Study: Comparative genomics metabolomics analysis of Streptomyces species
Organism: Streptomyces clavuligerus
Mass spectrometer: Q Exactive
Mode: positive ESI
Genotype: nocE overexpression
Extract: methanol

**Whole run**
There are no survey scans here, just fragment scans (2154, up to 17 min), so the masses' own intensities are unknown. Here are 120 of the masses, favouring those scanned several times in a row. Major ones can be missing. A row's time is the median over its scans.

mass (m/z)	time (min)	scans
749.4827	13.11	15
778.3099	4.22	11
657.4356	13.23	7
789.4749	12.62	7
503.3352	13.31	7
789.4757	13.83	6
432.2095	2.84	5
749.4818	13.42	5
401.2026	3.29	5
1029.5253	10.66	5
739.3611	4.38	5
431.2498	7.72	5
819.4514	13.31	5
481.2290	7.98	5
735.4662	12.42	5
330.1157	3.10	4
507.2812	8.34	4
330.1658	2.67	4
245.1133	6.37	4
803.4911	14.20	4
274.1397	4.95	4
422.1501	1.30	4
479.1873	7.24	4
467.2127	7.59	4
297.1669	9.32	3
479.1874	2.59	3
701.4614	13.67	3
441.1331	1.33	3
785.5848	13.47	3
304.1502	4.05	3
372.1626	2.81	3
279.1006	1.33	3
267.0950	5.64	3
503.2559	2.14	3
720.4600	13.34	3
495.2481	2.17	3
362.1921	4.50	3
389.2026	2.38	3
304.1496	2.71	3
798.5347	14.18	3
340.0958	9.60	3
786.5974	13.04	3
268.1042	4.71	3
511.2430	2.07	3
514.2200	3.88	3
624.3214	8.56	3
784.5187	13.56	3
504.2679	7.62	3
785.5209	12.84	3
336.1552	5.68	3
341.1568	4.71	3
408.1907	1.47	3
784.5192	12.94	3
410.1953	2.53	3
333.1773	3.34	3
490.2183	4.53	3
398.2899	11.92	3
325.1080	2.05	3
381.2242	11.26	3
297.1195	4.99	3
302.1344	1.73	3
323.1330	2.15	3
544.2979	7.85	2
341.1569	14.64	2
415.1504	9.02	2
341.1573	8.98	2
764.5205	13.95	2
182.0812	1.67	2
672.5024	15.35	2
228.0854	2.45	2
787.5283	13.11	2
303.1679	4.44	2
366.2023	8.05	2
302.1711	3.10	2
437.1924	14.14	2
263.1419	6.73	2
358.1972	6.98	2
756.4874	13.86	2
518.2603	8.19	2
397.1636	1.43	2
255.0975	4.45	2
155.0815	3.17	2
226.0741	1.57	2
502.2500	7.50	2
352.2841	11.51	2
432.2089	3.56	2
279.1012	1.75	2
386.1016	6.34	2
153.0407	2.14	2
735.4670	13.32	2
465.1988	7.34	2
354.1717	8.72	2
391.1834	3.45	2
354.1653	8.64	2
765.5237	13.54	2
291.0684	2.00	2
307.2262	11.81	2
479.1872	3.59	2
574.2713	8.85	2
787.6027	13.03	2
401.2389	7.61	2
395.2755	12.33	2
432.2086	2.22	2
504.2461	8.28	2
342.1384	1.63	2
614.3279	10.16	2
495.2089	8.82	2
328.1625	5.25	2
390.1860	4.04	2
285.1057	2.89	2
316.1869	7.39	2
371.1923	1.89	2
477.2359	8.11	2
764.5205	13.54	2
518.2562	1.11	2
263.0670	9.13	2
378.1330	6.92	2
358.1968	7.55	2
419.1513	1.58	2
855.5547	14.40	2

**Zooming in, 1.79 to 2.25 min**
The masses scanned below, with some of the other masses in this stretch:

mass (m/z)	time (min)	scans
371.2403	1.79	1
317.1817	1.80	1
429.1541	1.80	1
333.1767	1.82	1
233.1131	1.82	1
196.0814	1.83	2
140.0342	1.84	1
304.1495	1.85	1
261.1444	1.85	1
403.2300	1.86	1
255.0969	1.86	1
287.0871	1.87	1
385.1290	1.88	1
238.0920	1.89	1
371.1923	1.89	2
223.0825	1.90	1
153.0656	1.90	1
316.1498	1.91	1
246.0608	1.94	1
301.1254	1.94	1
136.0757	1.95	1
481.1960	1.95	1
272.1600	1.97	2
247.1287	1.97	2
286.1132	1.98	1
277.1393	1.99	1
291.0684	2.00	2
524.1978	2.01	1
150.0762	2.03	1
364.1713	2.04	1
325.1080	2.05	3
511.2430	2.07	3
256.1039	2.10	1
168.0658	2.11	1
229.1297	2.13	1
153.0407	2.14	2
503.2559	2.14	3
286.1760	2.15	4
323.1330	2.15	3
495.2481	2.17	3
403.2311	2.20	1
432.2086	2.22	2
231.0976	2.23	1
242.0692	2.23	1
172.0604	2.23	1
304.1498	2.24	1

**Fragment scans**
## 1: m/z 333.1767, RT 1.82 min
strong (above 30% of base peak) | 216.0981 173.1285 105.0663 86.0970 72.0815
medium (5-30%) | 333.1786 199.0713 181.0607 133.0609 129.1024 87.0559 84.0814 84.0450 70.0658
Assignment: Peaks explained: 216.0981 C8H14N3O4+, 105.0663 C3H9N2O2+, 72.0815 C4H10N+. C13H25N4O6+; most likely C13H24N4O6 as [M+H]+. No structure assigned. Estimated probability 1.00.

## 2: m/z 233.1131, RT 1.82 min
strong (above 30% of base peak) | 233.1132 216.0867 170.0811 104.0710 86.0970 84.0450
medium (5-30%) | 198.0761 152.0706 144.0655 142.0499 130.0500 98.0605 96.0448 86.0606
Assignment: Precursor loses NH3 to 216.0867, H2O + NH3 to 198.0761, C3H9NO2 to 142.0499, C5H7NO3 to 104.0710. Assigned ions: 170.0811 C8H12NO3+, 104.0710 C4H10NO2+, 86.0970 C5H12N+, 84.0450 C4H6NO+. [M+H]+ of C9H16N2O5; best candidate, uncertain: CC(CNC(=O)CCC(N)C(=O)O)C(=O)O. Estimated probability 0.52.
Ranked candidates for C9H16N2O5 [M+H]+: CC(CNC(=O)CCC(N)C(=O)O)C(=O)O: 52%; gamma-Glutamyl-GABA, NC(CCC(=O)NCCCC(=O)O)C(=O)O: 14%; other: 34%

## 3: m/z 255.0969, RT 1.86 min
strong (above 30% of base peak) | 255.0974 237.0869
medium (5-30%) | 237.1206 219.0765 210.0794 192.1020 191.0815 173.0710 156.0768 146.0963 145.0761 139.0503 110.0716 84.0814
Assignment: Assigned ions: 237.0869 C11H13N2O4+, 219.0765 C11H11N2O3+. Ion formula C11H15N2O5+; adduct and structure open. Estimated probability 0.99.

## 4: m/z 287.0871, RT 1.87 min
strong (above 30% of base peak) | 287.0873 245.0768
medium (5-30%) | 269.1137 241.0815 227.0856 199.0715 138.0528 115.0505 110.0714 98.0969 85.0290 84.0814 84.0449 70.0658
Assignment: Precursor loses C2H2O to 245.0768, CH2O2 to 241.0815. Tentative composition C11H15N2O7+. A better scan would help confirm this. Estimated probability 0.78.

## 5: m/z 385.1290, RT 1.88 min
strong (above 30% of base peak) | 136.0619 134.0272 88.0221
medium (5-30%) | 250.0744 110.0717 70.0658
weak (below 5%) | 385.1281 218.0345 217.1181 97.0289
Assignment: Marker ions: 136.0619 protonated adenine. C14H20N6O5S, seen as [M+H]+. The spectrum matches S-adenosylhomocysteine, Nc1ncnc2c1ncn2C1OC(CSCCC(N)C(=O)O)C(O)C1O (MSI level 2). No standard was run, so an isomer is possible.

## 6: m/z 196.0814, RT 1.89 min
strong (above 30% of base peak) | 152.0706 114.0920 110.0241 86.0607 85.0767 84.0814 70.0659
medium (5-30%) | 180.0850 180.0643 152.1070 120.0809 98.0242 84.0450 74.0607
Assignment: Ion formula C6H14NO6+; adduct and structure open. Possibly formed in the source.

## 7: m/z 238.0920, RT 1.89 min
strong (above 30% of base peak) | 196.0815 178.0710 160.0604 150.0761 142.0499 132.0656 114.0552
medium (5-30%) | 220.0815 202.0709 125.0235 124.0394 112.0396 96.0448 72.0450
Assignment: Peaks explained: 196.0815 C6H14NO6+, 142.0499 C6H8NO3+, 132.0656 C5H10NO3+. C8H16NO7+; most likely C8H15NO7 as [M+H]+. No structure assigned. Estimated probability 1.00.
Ranked candidates for C8H15NO7 [M+H]+: N-acetyl-glucosaminic acid, CC(=O)NC(C(=O)O)C(O)C(O)C(O)CO: 27%; CC(=O)OC(C(N)C(=O)O)C(O)C(O)CO (in silico): 4%; CC(=O)OC(C(O)CO)C(O)C(N)C(=O)O (in silico): 4%; other: 65%

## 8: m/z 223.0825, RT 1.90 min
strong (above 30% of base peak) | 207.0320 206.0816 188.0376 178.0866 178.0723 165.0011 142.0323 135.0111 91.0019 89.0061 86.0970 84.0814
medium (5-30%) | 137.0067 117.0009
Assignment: Fragments with one fitting formula: 84.0814 C5H10N+. No formula scored well. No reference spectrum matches.

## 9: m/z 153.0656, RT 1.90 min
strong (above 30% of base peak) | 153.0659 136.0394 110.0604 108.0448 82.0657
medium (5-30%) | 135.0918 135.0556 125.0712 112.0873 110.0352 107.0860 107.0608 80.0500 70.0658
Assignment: Fragment formulas: 136.0394 C7H6NO2+, 125.0712 C6H9N2O+, 110.0604 C6H8NO+, 108.0448 C6H6NO+, 82.0657 C5H8N+, 80.0500 C5H6N+. C7H9N2O2+; most likely C7H8N2O2 as [M+H]+. No structure assigned. Estimated probability 0.71.

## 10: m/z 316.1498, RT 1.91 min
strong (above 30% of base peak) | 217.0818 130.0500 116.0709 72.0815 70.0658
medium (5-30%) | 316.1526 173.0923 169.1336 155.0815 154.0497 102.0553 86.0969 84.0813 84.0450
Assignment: C13H22N3O6+; most likely C13H21N3O6 as [M+H]+. No structure assigned. Estimated probability 0.97.

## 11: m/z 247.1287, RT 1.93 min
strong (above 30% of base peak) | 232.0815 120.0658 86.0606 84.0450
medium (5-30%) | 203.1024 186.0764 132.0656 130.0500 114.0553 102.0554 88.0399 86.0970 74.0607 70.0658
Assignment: Peaks explained: 120.0658 C4H10NO3+, 84.0450 C4H6NO+. C10H19N2O5+; most likely C10H18N2O5 as [M+H]+. No structure assigned. Estimated probability 0.84. Likely class: Carboxylic acids and derivatives.

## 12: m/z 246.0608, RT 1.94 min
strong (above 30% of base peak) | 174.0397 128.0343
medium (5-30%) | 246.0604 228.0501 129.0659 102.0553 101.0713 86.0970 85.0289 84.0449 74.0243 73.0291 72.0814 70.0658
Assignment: Ion formula C9H12NO7+; adduct and structure open. Estimated probability 0.99.

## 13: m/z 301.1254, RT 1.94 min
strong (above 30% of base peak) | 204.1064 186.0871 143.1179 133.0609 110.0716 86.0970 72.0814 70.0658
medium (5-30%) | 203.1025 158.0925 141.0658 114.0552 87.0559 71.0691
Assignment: Fragments with one fitting formula: 143.1179 C7H15N2O+, 110.0716 C5H8N3+, 86.0970 C5H12N+, 72.0814 C4H10N+, 70.0658 C4H8N+. Tentative formulas, best first: C10H17N6O5+ 0.30. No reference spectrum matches.

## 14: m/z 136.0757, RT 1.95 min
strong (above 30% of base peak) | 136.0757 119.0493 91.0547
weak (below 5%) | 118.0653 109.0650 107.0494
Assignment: Fragments: 119.0493 C8H7O+, 118.0653 C8H8N+, 107.0494 C7H7O+, 91.0547 C7H7+. Ion formula C8H10NO+; adduct and structure open. Estimated probability 1.00.

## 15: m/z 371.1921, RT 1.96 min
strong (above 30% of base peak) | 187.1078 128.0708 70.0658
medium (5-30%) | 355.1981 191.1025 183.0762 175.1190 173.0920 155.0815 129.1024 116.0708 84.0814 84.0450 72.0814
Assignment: Assigned ions: 187.1078 C8H15N2O3+, 128.0708 C6H10NO2+, 72.0814 C4H10N+, 70.0658 C4H8N+. C16H27N4O6+; most likely C16H26N4O6 as [M+H]+. No structure assigned. Estimated probability 0.77.

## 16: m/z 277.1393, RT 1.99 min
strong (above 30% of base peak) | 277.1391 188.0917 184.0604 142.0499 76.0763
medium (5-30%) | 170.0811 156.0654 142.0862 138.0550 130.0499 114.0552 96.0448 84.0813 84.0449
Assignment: Peaks explained: 188.0917 C8H14NO4+, 76.0763 C3H10NO+. C11H21N2O6+; most likely C11H20N2O6 as [M+H]+. No structure assigned. Estimated probability 0.97. Likely class: Carboxylic acids and derivatives.

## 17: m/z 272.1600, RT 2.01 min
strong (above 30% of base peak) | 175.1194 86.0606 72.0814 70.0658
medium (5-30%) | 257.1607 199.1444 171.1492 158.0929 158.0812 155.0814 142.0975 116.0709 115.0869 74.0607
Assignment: Tentative composition C12H22N3O4+. This spectrum alone may not be enough to confirm it. Estimated probability 0.53.

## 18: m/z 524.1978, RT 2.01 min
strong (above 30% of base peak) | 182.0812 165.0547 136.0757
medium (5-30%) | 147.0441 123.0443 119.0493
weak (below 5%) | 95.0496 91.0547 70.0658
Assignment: Assigned product ions: 182.0812 C9H12NO3+, 165.0547 C9H9O3+, 123.0443 C7H7O2+, 119.0493 C8H7O+. Formula only (level 4): ion C21H34NO14+; adduct uncertain.

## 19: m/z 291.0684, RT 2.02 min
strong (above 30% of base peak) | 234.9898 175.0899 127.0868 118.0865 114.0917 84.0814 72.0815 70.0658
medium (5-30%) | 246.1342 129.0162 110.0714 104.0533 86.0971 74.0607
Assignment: Precursor loses C6H10O5 to 129.0162. Fragments with one fitting formula: 127.0868 C6H11N2O+, 86.0971 C5H12N+, 84.0814 C5H10N+, 72.0815 C4H10N+, 70.0658 C4H8N+. No formula scored well. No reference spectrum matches.

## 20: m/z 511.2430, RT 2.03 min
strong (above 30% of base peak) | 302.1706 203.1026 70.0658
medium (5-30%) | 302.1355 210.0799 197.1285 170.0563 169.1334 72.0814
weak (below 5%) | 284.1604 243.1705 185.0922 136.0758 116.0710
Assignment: Fragments with one fitting formula: 170.0563 C6H8N3O3+, 72.0814 C4H10N+, 70.0658 C4H8N+. No formula scored well. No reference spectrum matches.

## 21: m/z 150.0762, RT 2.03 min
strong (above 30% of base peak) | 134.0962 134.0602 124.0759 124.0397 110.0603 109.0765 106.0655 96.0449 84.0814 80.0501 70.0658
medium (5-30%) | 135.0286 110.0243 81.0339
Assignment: Precursor loses 3 H2O to 96.0449. Fragments with one fitting formula: 84.0814 C5H10N+, 70.0658 C4H8N+. No formula scored well. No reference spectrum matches.

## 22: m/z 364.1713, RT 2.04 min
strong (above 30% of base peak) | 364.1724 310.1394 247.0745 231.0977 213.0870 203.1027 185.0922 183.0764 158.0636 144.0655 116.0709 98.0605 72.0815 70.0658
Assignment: Precursor loses 3 H2O to 310.1394. Tentative formulas, best first: C14H26N3O8+ 0.50. The first would be C14H25N3O8 as [M+H]+. Under C14H26N3O8+: peaks explained: 231.0977 C9H15N2O5+, 203.1027 C8H15N2O4+, 144.0655 C6H10NO3+, 98.0605 C5H8NO+. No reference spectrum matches.

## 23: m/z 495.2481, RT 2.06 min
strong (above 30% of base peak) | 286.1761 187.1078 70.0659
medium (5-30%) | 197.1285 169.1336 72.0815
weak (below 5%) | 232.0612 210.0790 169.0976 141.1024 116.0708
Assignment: Fragments with one fitting formula: 169.1336 C9H17N2O+, 72.0815 C4H10N+. No formula scored well. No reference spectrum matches.

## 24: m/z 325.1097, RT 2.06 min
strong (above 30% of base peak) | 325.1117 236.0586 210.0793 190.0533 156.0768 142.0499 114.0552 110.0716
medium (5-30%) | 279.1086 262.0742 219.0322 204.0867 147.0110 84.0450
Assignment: Fragments with one fitting formula: 156.0768 C6H10N3O2+, 114.0552 C5H8NO2+, 110.0716 C5H8N3+, 84.0450 C4H6NO+. No formula scored well. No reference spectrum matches.

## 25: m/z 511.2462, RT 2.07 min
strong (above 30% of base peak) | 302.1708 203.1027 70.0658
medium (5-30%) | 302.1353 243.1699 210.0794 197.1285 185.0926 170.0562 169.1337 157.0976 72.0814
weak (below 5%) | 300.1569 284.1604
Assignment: Fragments with one fitting formula: 170.0562 C6H8N3O3+, 169.1337 C9H17N2O+, 157.0976 C7H13N2O2+, 72.0814 C4H10N+, 70.0658 C4H8N+. No formula scored well. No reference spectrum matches.

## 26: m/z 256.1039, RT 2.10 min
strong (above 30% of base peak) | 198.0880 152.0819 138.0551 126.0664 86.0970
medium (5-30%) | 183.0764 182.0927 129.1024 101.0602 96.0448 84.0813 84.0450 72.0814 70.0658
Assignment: Tentative formulas, best first: C9H14N5O4+ 0.78. The first would be C9H13N5O4 as [M+H]+. Under C9H14N5O4+: peaks explained: 198.0880 C8H12N3O3+, 152.0819 C7H10N3O+, 138.0551 C7H8NO2+. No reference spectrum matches.

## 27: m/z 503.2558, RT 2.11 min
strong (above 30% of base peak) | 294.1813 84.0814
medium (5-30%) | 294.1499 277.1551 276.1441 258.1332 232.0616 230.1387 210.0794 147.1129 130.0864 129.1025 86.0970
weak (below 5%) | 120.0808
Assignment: Fragments with one fitting formula: 147.1129 C6H15N2O2+, 130.0864 C6H12NO2+, 129.1025 C6H13N2O+, 86.0970 C5H12N+, 84.0814 C5H10N+. Tentative formulas, best first: C18H39N4O12+ 0.21. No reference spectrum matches.

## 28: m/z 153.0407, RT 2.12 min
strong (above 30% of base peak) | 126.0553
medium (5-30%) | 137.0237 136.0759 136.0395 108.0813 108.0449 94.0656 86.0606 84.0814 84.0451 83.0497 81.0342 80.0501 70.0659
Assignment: Tentative composition C5H5N4O2+. A better scan would help confirm this. Some main peaks are unassigned, so the spectrum may be mixed.

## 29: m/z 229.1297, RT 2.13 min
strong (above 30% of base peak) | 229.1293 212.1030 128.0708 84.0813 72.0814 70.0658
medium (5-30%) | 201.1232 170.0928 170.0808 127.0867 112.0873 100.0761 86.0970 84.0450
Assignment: Fragments: 128.0708 C6H10NO2+, 72.0814 C4H10N+, 70.0658 C4H8N+. C9H17N4O3+; most likely C9H16N4O3 as [M+H]+. No structure assigned. Estimated probability 0.75. Likely class: Carboxylic acids and derivatives.

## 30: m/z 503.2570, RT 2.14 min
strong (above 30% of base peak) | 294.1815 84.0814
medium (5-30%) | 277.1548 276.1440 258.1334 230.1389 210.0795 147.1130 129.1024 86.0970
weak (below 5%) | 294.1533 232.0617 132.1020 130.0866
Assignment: Fragments with one fitting formula: 147.1130 C6H15N2O2+, 129.1024 C6H13N2O+, 86.0970 C5H12N+, 84.0814 C5H10N+. No formula scored well. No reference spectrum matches.

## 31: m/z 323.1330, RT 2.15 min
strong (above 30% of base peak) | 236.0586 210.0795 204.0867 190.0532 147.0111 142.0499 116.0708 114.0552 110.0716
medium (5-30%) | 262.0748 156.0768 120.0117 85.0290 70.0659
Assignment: Fragments with one fitting formula: 142.0499 C6H8NO3+, 116.0708 C5H10NO2+, 114.0552 C5H8NO2+, 110.0716 C5H8N3+, 85.0290 C4H5O2+. No formula scored well. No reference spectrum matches.

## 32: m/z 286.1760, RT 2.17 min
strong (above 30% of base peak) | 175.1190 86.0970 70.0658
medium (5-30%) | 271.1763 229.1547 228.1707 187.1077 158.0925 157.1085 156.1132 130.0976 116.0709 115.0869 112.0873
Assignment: Assigned product ions: 116.0709 C5H10NO2+, 86.0970 C5H12N+, 70.0658 C4H8N+. C13H24N3O4+; most likely C13H23N3O4 as [M+H]+. No structure assigned. Estimated probability 0.99.

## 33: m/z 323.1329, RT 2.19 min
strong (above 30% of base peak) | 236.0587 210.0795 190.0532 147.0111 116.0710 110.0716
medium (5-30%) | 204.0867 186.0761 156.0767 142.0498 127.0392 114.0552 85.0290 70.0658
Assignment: Fragments with one fitting formula: 142.0498 C6H8NO3+, 116.0710 C5H10NO2+, 114.0552 C5H8NO2+, 110.0716 C5H8N3+, 85.0290 C4H5O2+. No formula scored well. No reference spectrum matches.

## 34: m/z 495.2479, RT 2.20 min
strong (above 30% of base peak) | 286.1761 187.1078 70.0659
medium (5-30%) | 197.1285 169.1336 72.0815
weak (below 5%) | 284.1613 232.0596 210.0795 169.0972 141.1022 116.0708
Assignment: Fragments with one fitting formula: 169.1336 C9H17N2O+, 72.0815 C4H10N+. No formula scored well. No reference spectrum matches.

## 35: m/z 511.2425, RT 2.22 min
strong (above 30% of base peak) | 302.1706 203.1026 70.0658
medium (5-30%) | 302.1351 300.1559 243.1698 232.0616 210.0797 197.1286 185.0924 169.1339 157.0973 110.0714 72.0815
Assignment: Fragments with one fitting formula: 169.1339 C9H17N2O+, 157.0973 C7H13N2O2+, 110.0714 C5H8N3+, 72.0815 C4H10N+, 70.0658 C4H8N+. No formula scored well. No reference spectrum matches.

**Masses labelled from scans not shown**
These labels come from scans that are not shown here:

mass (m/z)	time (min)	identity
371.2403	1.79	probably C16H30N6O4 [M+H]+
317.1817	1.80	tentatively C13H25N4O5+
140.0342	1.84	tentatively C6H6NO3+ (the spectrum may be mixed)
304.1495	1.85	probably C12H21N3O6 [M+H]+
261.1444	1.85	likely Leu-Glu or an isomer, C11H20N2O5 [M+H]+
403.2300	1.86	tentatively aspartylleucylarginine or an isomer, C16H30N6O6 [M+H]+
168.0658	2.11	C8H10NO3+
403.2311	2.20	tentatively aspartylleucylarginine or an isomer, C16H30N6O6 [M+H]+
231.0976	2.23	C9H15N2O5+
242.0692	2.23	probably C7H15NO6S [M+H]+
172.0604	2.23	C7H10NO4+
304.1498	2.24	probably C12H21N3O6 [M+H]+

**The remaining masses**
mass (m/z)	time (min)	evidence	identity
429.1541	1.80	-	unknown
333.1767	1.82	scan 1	probably C13H24N4O6 [M+H]+
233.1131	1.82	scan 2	tentatively CC(CNC(=O)CCC(N)C(=O)O)C(=O)O, C9H16N2O5 [M+H]+
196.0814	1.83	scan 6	probably C6H14NO6+
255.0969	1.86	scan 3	C11H15N2O5+
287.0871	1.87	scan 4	tentatively C11H15N2O7+
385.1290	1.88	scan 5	putatively S-adenosylhomocysteine, C14H20N6O5S [M+H]+
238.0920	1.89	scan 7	probably C8H15NO7 [M+H]+
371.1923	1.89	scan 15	probably C16H26N4O6 [M+H]+
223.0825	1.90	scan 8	unknown
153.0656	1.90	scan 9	probably C7H8N2O2 [M+H]+
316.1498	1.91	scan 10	probably C13H21N3O6 [M+H]+
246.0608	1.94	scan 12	C9H12NO7+
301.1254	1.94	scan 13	unknown
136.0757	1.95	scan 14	C8H10NO+
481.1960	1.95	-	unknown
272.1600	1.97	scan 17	tentatively C12H22N3O4+
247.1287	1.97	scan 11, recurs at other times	probably C10H18N2O5 [M+H]+ (perhaps background, or a peak's tail)
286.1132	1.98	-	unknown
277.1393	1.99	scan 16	probably C11H20N2O6 [M+H]+
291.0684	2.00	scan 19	unknown
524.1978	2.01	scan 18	C21H34NO14+
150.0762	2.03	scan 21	unknown
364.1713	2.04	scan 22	unknown
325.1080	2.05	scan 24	unknown
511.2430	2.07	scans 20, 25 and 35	unknown
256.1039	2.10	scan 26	unknown
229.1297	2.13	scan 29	probably C9H16N4O3 [M+H]+
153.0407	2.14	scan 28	tentatively C5H5N4O2+ (the spectrum may be mixed)
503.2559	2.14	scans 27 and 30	unknown
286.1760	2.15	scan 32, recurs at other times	probably C13H23N3O4 [M+H]+ (perhaps background, or a peak's tail)
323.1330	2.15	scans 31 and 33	unknown
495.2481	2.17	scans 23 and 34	unknown
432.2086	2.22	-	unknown